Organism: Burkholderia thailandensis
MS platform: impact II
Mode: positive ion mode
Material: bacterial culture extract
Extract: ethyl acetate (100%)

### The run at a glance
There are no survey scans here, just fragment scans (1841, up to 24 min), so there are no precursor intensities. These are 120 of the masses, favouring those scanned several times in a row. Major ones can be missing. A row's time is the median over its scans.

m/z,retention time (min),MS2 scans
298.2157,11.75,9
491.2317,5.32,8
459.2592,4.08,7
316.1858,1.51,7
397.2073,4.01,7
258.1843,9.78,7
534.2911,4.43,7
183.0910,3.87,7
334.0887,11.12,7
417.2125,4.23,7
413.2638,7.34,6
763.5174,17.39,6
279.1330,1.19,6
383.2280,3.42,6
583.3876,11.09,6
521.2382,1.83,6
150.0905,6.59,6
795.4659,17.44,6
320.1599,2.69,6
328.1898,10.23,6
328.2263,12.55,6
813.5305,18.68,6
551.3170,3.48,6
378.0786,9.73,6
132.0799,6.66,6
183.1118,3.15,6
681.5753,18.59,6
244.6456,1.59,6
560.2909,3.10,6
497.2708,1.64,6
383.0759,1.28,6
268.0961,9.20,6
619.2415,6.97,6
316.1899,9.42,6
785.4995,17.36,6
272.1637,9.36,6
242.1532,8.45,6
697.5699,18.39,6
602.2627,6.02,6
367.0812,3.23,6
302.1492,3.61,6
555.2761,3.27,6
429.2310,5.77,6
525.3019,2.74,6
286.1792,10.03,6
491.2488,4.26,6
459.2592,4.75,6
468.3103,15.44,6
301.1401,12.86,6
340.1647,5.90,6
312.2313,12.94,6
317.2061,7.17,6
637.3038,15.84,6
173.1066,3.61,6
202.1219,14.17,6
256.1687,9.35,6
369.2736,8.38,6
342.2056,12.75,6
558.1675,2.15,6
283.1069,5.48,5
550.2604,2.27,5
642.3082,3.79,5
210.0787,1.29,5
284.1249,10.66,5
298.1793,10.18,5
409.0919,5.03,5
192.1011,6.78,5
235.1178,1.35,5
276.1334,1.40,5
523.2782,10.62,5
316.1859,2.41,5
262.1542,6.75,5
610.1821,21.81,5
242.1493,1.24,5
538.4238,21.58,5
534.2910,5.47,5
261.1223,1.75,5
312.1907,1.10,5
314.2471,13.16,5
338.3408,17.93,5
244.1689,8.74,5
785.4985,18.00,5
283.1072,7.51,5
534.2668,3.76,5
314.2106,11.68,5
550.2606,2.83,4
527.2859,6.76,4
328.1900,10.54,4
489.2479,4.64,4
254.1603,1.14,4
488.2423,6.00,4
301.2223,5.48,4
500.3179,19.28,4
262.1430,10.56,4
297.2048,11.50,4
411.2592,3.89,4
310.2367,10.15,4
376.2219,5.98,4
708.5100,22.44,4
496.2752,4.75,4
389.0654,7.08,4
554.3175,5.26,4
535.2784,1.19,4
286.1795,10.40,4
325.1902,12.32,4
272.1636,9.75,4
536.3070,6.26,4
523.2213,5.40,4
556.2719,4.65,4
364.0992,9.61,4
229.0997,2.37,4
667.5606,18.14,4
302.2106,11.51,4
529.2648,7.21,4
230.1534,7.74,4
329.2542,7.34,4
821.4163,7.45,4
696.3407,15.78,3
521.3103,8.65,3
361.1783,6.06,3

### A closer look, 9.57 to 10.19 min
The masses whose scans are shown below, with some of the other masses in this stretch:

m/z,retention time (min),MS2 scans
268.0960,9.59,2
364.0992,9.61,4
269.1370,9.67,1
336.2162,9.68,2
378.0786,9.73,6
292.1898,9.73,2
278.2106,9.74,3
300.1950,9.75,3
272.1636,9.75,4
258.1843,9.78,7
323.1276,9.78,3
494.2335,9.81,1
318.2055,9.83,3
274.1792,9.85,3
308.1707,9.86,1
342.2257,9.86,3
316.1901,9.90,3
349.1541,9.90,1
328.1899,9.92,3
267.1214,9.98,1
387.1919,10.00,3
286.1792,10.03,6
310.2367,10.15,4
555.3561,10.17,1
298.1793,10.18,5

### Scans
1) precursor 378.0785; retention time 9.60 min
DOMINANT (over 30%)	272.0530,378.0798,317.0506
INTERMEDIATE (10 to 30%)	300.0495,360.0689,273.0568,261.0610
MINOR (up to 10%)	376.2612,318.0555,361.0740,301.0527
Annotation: Level 4: C15H17NO9 | [M+Na]+.
Peak assignments:
  378.0798 precursor
  360.0689 C15H15NNaO8+ (H2O lost)
  317.0506 C13H12NNaO7+•
  300.0495 C15H10NO6+
  272.0530 C12H11NNaO5+
  261.0610 C10H13O8+

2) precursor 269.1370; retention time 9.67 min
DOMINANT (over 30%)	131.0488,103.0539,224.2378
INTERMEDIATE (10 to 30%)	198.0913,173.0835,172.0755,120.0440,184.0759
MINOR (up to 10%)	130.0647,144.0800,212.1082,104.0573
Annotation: Small ions: 144.0800 C10H10N+, 130.0647 C9H8N+, 103.0539 C8H7+. No confident formula. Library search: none.

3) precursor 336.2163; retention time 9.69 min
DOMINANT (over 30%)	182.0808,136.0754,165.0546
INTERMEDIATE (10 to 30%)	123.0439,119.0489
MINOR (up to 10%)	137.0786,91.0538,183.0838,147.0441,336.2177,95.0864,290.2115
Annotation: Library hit: C10:0 N-Acyl Tyrosine; C19H29NO4; [M+H]+; CCCCCCCCCC(=O)NC(Cc1ccc(O)cc1)C(=O)O.
Peak assignments:
  336.2177 precursor
  290.2115 C18H28NO2+ (CH2O2 lost)
  182.0808 C9H12NO3+ from *NC(Cc1ccc(O)cc1)C(=O)O
  165.0546 C9H9O3+ from *C(Cc1ccc(O)cc1)C(=O)O
  147.0441 C9H7O2+
  136.0754 C8H10NO+ tyrosine immonium
  123.0439 C7H7O2+
  119.0489 C8H7O+
  91.0538 C7H7+ benzyl/tropylium

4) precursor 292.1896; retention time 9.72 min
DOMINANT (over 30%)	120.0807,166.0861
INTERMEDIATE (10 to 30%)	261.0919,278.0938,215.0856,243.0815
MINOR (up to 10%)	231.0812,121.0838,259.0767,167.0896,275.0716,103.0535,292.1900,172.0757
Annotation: [M+H]+ of C17H25NO3; best candidate, uncertain: Phe-C8:0, CCCCCCCC(=O)NC(Cc1ccccc1)C(=O)O. Confidence 0.67.
Structure candidates for C17H25NO3 [M+H]+, most likely first:
  Phe-C8:0, CCCCCCCC(=O)NC(Cc1ccccc1)C(=O)O 0.67
  something else 0.33
Peak assignments:
  292.1900 precursor
  166.0861 C9H12NO2+
  120.0807 C8H10N+
  103.0535 C8H7+

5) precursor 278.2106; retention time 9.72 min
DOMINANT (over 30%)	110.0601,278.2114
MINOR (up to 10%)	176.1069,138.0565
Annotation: Composition C17H28NO2+; not identified further. Confidence 0.99.
Structure candidates for C17H27NO2 [M+H]+, most likely first:
  N-(4-hydroxyphenyl)undecanamide, CCCCCCCCCCC(=O)Nc1ccc(O)cc1 0.15
  something else 0.85
Peak assignments:
  278.2114 precursor
  176.1069 C11H14NO+
  110.0601 C6H8NO+

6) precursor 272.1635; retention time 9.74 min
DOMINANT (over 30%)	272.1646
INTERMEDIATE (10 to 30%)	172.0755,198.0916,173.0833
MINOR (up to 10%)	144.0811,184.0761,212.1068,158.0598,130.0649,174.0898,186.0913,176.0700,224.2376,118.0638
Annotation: C17H21NO2, [M+H]+: HMHQ-N-oxide:db or an isomer (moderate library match). CCCCC=CCc1c(C)c(O)c2ccccc2[n+]1[O-].
Peak assignments:
  272.1646 precursor
  212.1068 C14H14NO+ (C3H8O lost)
  198.0916 C13H12NO+ (C4H10O lost)
  186.0913 C12H12NO+ (C5H10O lost)
  184.0761 C12H10NO+ (C5H12O lost)
  176.0700 C10H10NO2+ (C7H12 lost)
  173.0833 C11H11NO+•
  172.0755 C11H10NO+
  158.0598 C10H8NO+
  144.0811 C10H10N+
  130.0649 C9H8N+

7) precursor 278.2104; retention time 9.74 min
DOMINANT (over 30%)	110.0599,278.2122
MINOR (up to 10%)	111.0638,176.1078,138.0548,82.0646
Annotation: Composition C17H28NO2+; not identified further. Confidence 0.99.
Structure candidates for C17H27NO2 [M+H]+, most likely first:
  N-(4-hydroxyphenyl)undecanamide, CCCCCCCCCCC(=O)Nc1ccc(O)cc1 0.15
  something else 0.85
Peak assignments:
  278.2122 precursor
  138.0548 C7H8NO2+
  110.0599 C6H8NO+

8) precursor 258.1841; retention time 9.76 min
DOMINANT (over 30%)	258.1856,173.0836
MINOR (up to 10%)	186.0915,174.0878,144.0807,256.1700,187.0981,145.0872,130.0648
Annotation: [M+H]+ of C17H23NO, probably HMHQ, CCCCCCCc1[nH]c2ccccc2c(=O)c1C. Confidence 0.83.
Structure candidates for C17H23NO [M+H]+, most likely first:
  HMHQ, CCCCCCCc1[nH]c2ccccc2c(=O)c1C 0.83
  something else 0.17
Peak assignments:
  258.1856 precursor
  186.0915 C12H12NO+ from *CCc1[nH]c2ccccc2c(=O)c1C
  173.0836 C11H11NO+•
  144.0807 C10H10N+

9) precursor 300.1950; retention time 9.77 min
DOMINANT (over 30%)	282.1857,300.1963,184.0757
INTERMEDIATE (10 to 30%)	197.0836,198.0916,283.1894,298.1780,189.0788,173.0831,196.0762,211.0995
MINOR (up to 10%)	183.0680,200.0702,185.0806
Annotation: Precursor ion composition C19H26NO2+; no structure assigned.
Peak assignments:
  300.1963 precursor
  282.1857 C19H24NO+ (H2O lost)
  211.0995 C14H13NO+•
  200.0702 C12H10NO2+
  198.0916 C13H12NO+
  197.0836 C13H11NO+•
  189.0788 C11H11NO2+•
  184.0757 C12H10NO+
  173.0831 C11H11NO+•

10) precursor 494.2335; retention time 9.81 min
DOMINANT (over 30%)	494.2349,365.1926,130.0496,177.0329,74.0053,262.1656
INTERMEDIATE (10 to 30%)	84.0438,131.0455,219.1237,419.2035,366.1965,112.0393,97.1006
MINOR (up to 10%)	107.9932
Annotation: Neutral losses: C2H5NO2 to 419.2035, C5H7NO3 to 365.1926. Small ions: 130.0496 C5H8NO3+, 112.0393 C5H6NO2+, 97.1006 C7H13+, 84.0438 C4H6NO+. No confident formula. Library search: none.

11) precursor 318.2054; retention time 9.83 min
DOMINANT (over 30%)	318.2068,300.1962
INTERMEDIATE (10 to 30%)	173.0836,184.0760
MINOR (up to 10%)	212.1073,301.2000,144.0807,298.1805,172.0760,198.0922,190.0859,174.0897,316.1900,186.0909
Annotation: Neutral losses: H2O to 300.1962. Candidate ion formulas, none certain: C19H28NO3+, score 0.95. The first would be C19H27NO3 as [M+H]+. If C19H28NO3+: fragment formulas: 300.1962 C19H26NO2+, 190.0859 C11H12NO2+, 186.0909 C12H12NO+, 172.0760 C11H10NO+, 144.0807 C10H10N+. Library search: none.

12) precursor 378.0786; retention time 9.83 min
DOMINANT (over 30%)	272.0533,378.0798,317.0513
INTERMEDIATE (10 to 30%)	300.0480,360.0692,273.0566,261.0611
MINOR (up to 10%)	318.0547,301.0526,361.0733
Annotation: Formula only (level 4): C15H17NO9, [M+Na]+.
Peak assignments:
  378.0798 precursor
  360.0692 C15H15NNaO8+ (H2O lost)
  300.0480 C13H11NNaO6+ (C2H6O3 lost)
  272.0533 C12H11NNaO5+
  261.0611 C11H12NNaO5+•

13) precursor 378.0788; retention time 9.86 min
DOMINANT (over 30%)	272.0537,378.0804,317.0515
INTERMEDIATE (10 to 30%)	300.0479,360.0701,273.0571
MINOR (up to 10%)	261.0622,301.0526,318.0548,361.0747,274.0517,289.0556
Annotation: C15H17NNaO9+ fits the precursor's mass; [M+Na]+ of C15H17NO9. Structure not assigned.
Peak assignments:
  378.0804 precursor
  300.0479 C13H11NNaO6+ (C2H6O3 lost)
  272.0537 C14H10NO5+

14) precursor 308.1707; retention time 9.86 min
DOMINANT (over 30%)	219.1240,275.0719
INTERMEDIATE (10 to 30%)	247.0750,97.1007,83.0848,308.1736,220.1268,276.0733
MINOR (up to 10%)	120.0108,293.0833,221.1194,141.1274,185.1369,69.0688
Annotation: Ion formula probably C14H30NO2S2+. Confidence 0.60.
Peak assignments:
  308.1736 precursor
  219.1240 C11H23S2+ (C3H7NO2 lost)
  141.1274 C9H17O+
  120.0108 C3H6NO2S+
  97.1007 C7H13+
  83.0848 C6H11+
  69.0688 C5H9+

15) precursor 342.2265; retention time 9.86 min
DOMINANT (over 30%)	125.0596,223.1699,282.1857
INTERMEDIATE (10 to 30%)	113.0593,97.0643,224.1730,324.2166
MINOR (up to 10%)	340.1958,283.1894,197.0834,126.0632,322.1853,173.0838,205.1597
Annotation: Composition C18H32NO5+; not identified further. Confidence 0.95.
Peak assignments:
  324.2166 C18H30NO4+ (H2O lost)
  125.0596 C7H9O2+
  113.0593 C6H9O2+
  97.0643 C6H9O+

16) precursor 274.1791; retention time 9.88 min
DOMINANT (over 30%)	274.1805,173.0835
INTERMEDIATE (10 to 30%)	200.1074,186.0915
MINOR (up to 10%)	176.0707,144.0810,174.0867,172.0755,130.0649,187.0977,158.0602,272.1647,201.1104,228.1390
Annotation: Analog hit: a known compound | CCCCCCCCCc1c(C)c(O)c2ccccc2[n+]1[O-] | [M+H]+ | delta -28.0313 | -C2H4. Likely C17H23NO2, observed as [M+H]+.
Peak assignments:
  274.1805 precursor
  200.1074 C13H14NO+ (C4H10O lost)
  186.0915 C12H12NO+ (C5H12O lost)
  176.0707 C10H10NO2+ (C7H14 lost)
  173.0835 C11H11NO+•
  172.0755 C11H10NO+
  158.0602 C10H8NO+
  144.0810 C10H10N+
  130.0649 C9H8N+

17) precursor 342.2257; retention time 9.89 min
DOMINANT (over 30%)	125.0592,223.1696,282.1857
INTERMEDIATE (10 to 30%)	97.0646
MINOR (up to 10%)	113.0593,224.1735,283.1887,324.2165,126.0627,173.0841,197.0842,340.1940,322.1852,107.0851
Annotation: Composition C18H32NO5+; not identified further. Confidence 0.95.
Peak assignments:
  324.2165 C18H30NO4+ (H2O lost)
  223.1696 C14H23O2+
  125.0592 C7H9O2+
  113.0593 C6H9O2+
  97.0646 C6H9O+

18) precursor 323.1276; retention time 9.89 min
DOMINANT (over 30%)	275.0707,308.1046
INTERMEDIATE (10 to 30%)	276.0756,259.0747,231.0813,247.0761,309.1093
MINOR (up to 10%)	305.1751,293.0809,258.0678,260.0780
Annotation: C20H19O4+; most likely C20H18O4 as [M+H]+. No structure assigned. Confidence 1.00.
Structure candidates for C20H18O4 [M+H]+, most likely first:
  4''-Deoxyterphenyllin, COc1cc(-c2ccccc2)c(OC)c(O)c1-c1ccc(O)cc1 0.09
  2,5-dimethoxy-3,6-diphenylbenzene-1,4-diol, COc1c(O)c(-c2ccccc2)c(OC)c(O)c1-c1ccccc1 0.09
  4,6-dimethoxy-2,5-diphenylbenzene-1,3-diol, COc1c(O)c(-c2ccccc2)c(O)c(OC)c1-c1ccccc1 0.07
  3-(4-hydroxyphenyl)-2,5-dimethoxy-6-phenylphenol, COc1cc(-c2ccc(O)cc2)c(OC)c(O)c1-c1ccccc1 0.06
  something else 0.69
Peak assignments:
  308.1046 C19H16O4+•
  293.0809 C18H13O4+ (C2H6 lost)
  275.0707 C18H11O3+
  259.0747 C18H11O2+

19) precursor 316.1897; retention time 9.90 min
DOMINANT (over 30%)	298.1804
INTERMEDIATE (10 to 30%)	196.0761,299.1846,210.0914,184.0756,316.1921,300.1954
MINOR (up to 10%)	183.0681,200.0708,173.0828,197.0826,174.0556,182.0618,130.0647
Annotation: C19H26NO3+; most likely C19H25NO3 as [M+H]+. No structure assigned. Confidence 0.86.
Peak assignments:
  316.1921 precursor
  298.1804 C19H24NO2+ (H2O lost)
  200.0708 C12H10NO2+
  184.0756 C12H10NO+
  130.0647 C9H8N+

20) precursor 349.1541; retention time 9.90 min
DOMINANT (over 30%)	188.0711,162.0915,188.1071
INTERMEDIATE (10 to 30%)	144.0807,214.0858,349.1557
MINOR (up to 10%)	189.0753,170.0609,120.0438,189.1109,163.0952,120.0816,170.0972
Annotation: C21H21N2O3+; most likely C21H20N2O3 as [M+H]+. No structure assigned. Confidence 0.71.
Peak assignments:
  349.1557 precursor
  214.0858 C13H12NO2+
  188.1071 C12H14NO+
  188.0711 C11H10NO2+
  162.0915 C10H12NO+
  144.0807 C10H10N+
  120.0438 C7H6NO+

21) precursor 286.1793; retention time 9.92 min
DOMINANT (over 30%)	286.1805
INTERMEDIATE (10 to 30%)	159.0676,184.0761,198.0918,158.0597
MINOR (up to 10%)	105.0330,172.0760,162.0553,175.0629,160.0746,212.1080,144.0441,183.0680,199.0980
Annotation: Level 2: C18H23NO2 | [M+H]+ | CCCCCC=CCc1c(C)c(O)c2ccccc2[n+]1[O-].
Peak assignments:
  286.1805 precursor
  198.0918 C13H12NO+ (C5H12O lost)
  184.0761 C12H10NO+
  183.0680 C12H9NO+•
  175.0629 C10H9NO2+•
  172.0760 C11H10NO+
  162.0553 C9H8NO2+
  160.0746 C10H10NO+
  159.0676 C10H9NO+•
  158.0597 C10H8NO+
  144.0441 C9H6NO+

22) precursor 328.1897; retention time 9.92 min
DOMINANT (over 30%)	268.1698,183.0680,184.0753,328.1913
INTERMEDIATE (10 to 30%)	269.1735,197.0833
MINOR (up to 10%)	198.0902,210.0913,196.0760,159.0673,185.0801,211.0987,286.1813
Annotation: Precursor ion composition C20H26NO3+; no structure assigned.
Peak assignments:
  328.1913 precursor
  268.1698 C18H22NO+ (C2H4O2 lost)
  210.0913 C14H12NO+
  198.0902 C13H12NO+
  197.0833 C13H11NO+•
  196.0760 C13H10NO+
  184.0753 C12H10NO+
  183.0680 C12H9NO+•

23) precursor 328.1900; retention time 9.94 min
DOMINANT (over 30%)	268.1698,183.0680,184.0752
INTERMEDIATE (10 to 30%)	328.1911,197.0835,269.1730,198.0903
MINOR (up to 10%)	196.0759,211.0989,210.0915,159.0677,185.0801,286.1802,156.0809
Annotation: Level 4: C20H26NO3+.
Peak assignments:
  328.1911 precursor
  286.1802 C18H24NO2+ (C2H2O lost)
  268.1698 C18H22NO+ (C2H4O2 lost)
  210.0915 C14H12NO+
  198.0903 C13H12NO+
  197.0835 C13H11NO+•
  196.0759 C13H10NO+
  184.0752 C12H10NO+
  183.0680 C12H9NO+•

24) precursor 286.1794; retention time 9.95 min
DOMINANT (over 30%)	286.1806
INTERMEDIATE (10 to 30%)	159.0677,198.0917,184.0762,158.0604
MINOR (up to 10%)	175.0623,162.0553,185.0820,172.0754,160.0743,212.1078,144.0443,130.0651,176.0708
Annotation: C18H23NO2, [M+H]+, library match (level 2). SMILES CCCCCC=CCc1c(C)c(O)c2ccccc2[n+]1[O-].
Peak assignments:
  286.1806 precursor
  198.0917 C13H12NO+ (C5H12O lost)
  184.0762 C12H10NO+
  176.0708 C10H10NO2+ from *c1c(C)c(O)c2ccccc2[n+]1[O-]
  175.0623 C10H9NO2+•
  172.0754 C11H10NO+
  162.0553 C9H8NO2+
  159.0677 C10H9NO+•
  158.0604 C10H8NO+
  144.0443 C9H6NO+
  130.0651 C9H8N+

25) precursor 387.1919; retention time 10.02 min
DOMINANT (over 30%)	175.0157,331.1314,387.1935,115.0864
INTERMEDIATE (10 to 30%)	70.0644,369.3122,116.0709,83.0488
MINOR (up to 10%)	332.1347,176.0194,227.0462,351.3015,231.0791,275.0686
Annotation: Small ions: 116.0709 C5H10NO2+, 115.0864 C5H11N2O+, 83.0488 C5H7O+, 70.0644 C4H8N+. No confident formula. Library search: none.

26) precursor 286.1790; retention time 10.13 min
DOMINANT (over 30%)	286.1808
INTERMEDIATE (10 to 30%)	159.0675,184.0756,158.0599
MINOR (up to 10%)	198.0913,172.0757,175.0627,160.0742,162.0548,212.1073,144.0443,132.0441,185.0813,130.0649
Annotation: Level 2: C18H23NO2 | [M+H]+ | CCCCCC=CCc1c(C)c(O)c2ccccc2[n+]1[O-].
Peak assignments:
  286.1808 precursor
  212.1073 C14H14NO+ (C4H10O lost)
  198.0913 C13H12NO+ (C5H12O lost)
  184.0756 C12H10NO+
  175.0627 C10H9NO2+•
  172.0757 C11H10NO+
  162.0548 C9H8NO2+
  159.0675 C10H9NO+•
  158.0599 C10H8NO+
  144.0443 C9H6NO+
  132.0441 C8H6NO+
  130.0649 C9H8N+

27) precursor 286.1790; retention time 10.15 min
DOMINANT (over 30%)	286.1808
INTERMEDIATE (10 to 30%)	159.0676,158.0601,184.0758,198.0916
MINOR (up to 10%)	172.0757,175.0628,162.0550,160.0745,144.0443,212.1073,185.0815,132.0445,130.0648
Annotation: C18H23NO2, [M+H]+, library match (level 2). SMILES CCCCCC=CCc1c(C)c(O)c2ccccc2[n+]1[O-] Stereochemistry is not determined.
Peak assignments:
  286.1808 precursor
  212.1073 C14H14NO+ (C4H10O lost)
  198.0916 C13H12NO+ (C5H12O lost)
  184.0758 C12H10NO+
  175.0628 C10H9NO2+•
  172.0757 C11H10NO+
  162.0550 C9H8NO2+
  160.0745 C10H10NO+
  159.0676 C10H9NO+•
  158.0601 C10H8NO+
  144.0443 C9H6NO+
  132.0445 C8H6NO+
  130.0648 C9H8N+

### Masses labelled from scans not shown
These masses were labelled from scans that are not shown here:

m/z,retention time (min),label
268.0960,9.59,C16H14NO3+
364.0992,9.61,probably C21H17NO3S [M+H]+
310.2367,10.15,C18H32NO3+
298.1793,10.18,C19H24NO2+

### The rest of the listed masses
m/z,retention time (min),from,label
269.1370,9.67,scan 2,unknown
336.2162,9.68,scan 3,"putatively C10:0 N-Acyl Tyrosine, C19H29NO4 [M+H]+"
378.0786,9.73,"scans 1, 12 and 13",probably C15H17NO9 [M+Na]+
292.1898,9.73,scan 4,"tentatively Phe-C8:0, C17H25NO3 [M+H]+"
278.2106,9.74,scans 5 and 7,C17H28NO2+
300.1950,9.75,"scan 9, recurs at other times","C19H26NO2+ (perhaps background, or a peak's tail)"
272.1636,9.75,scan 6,"tentatively HMHQ-N-oxide:db or an isomer, C17H21NO2 [M+H]+"
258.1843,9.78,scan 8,"likely HMHQ, C17H23NO [M+H]+"
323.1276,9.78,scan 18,probably C20H18O4 [M+H]+
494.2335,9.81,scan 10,unknown
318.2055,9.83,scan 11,unknown
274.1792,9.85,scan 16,probably C17H23NO2 [M+H]+
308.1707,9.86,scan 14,tentatively C14H30NO2S2+
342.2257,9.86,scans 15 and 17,C18H32NO5+
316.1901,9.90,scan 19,probably C19H25NO3 [M+H]+
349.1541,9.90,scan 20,probably C21H20N2O3 [M+H]+
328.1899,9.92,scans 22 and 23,C20H26NO3+
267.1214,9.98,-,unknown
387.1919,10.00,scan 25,unknown
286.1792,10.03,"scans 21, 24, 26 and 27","putatively CCCCCC=CCc1c(C)c(O)c2ccccc2[n+]1[O-], C18H23NO2 [M+H]+"
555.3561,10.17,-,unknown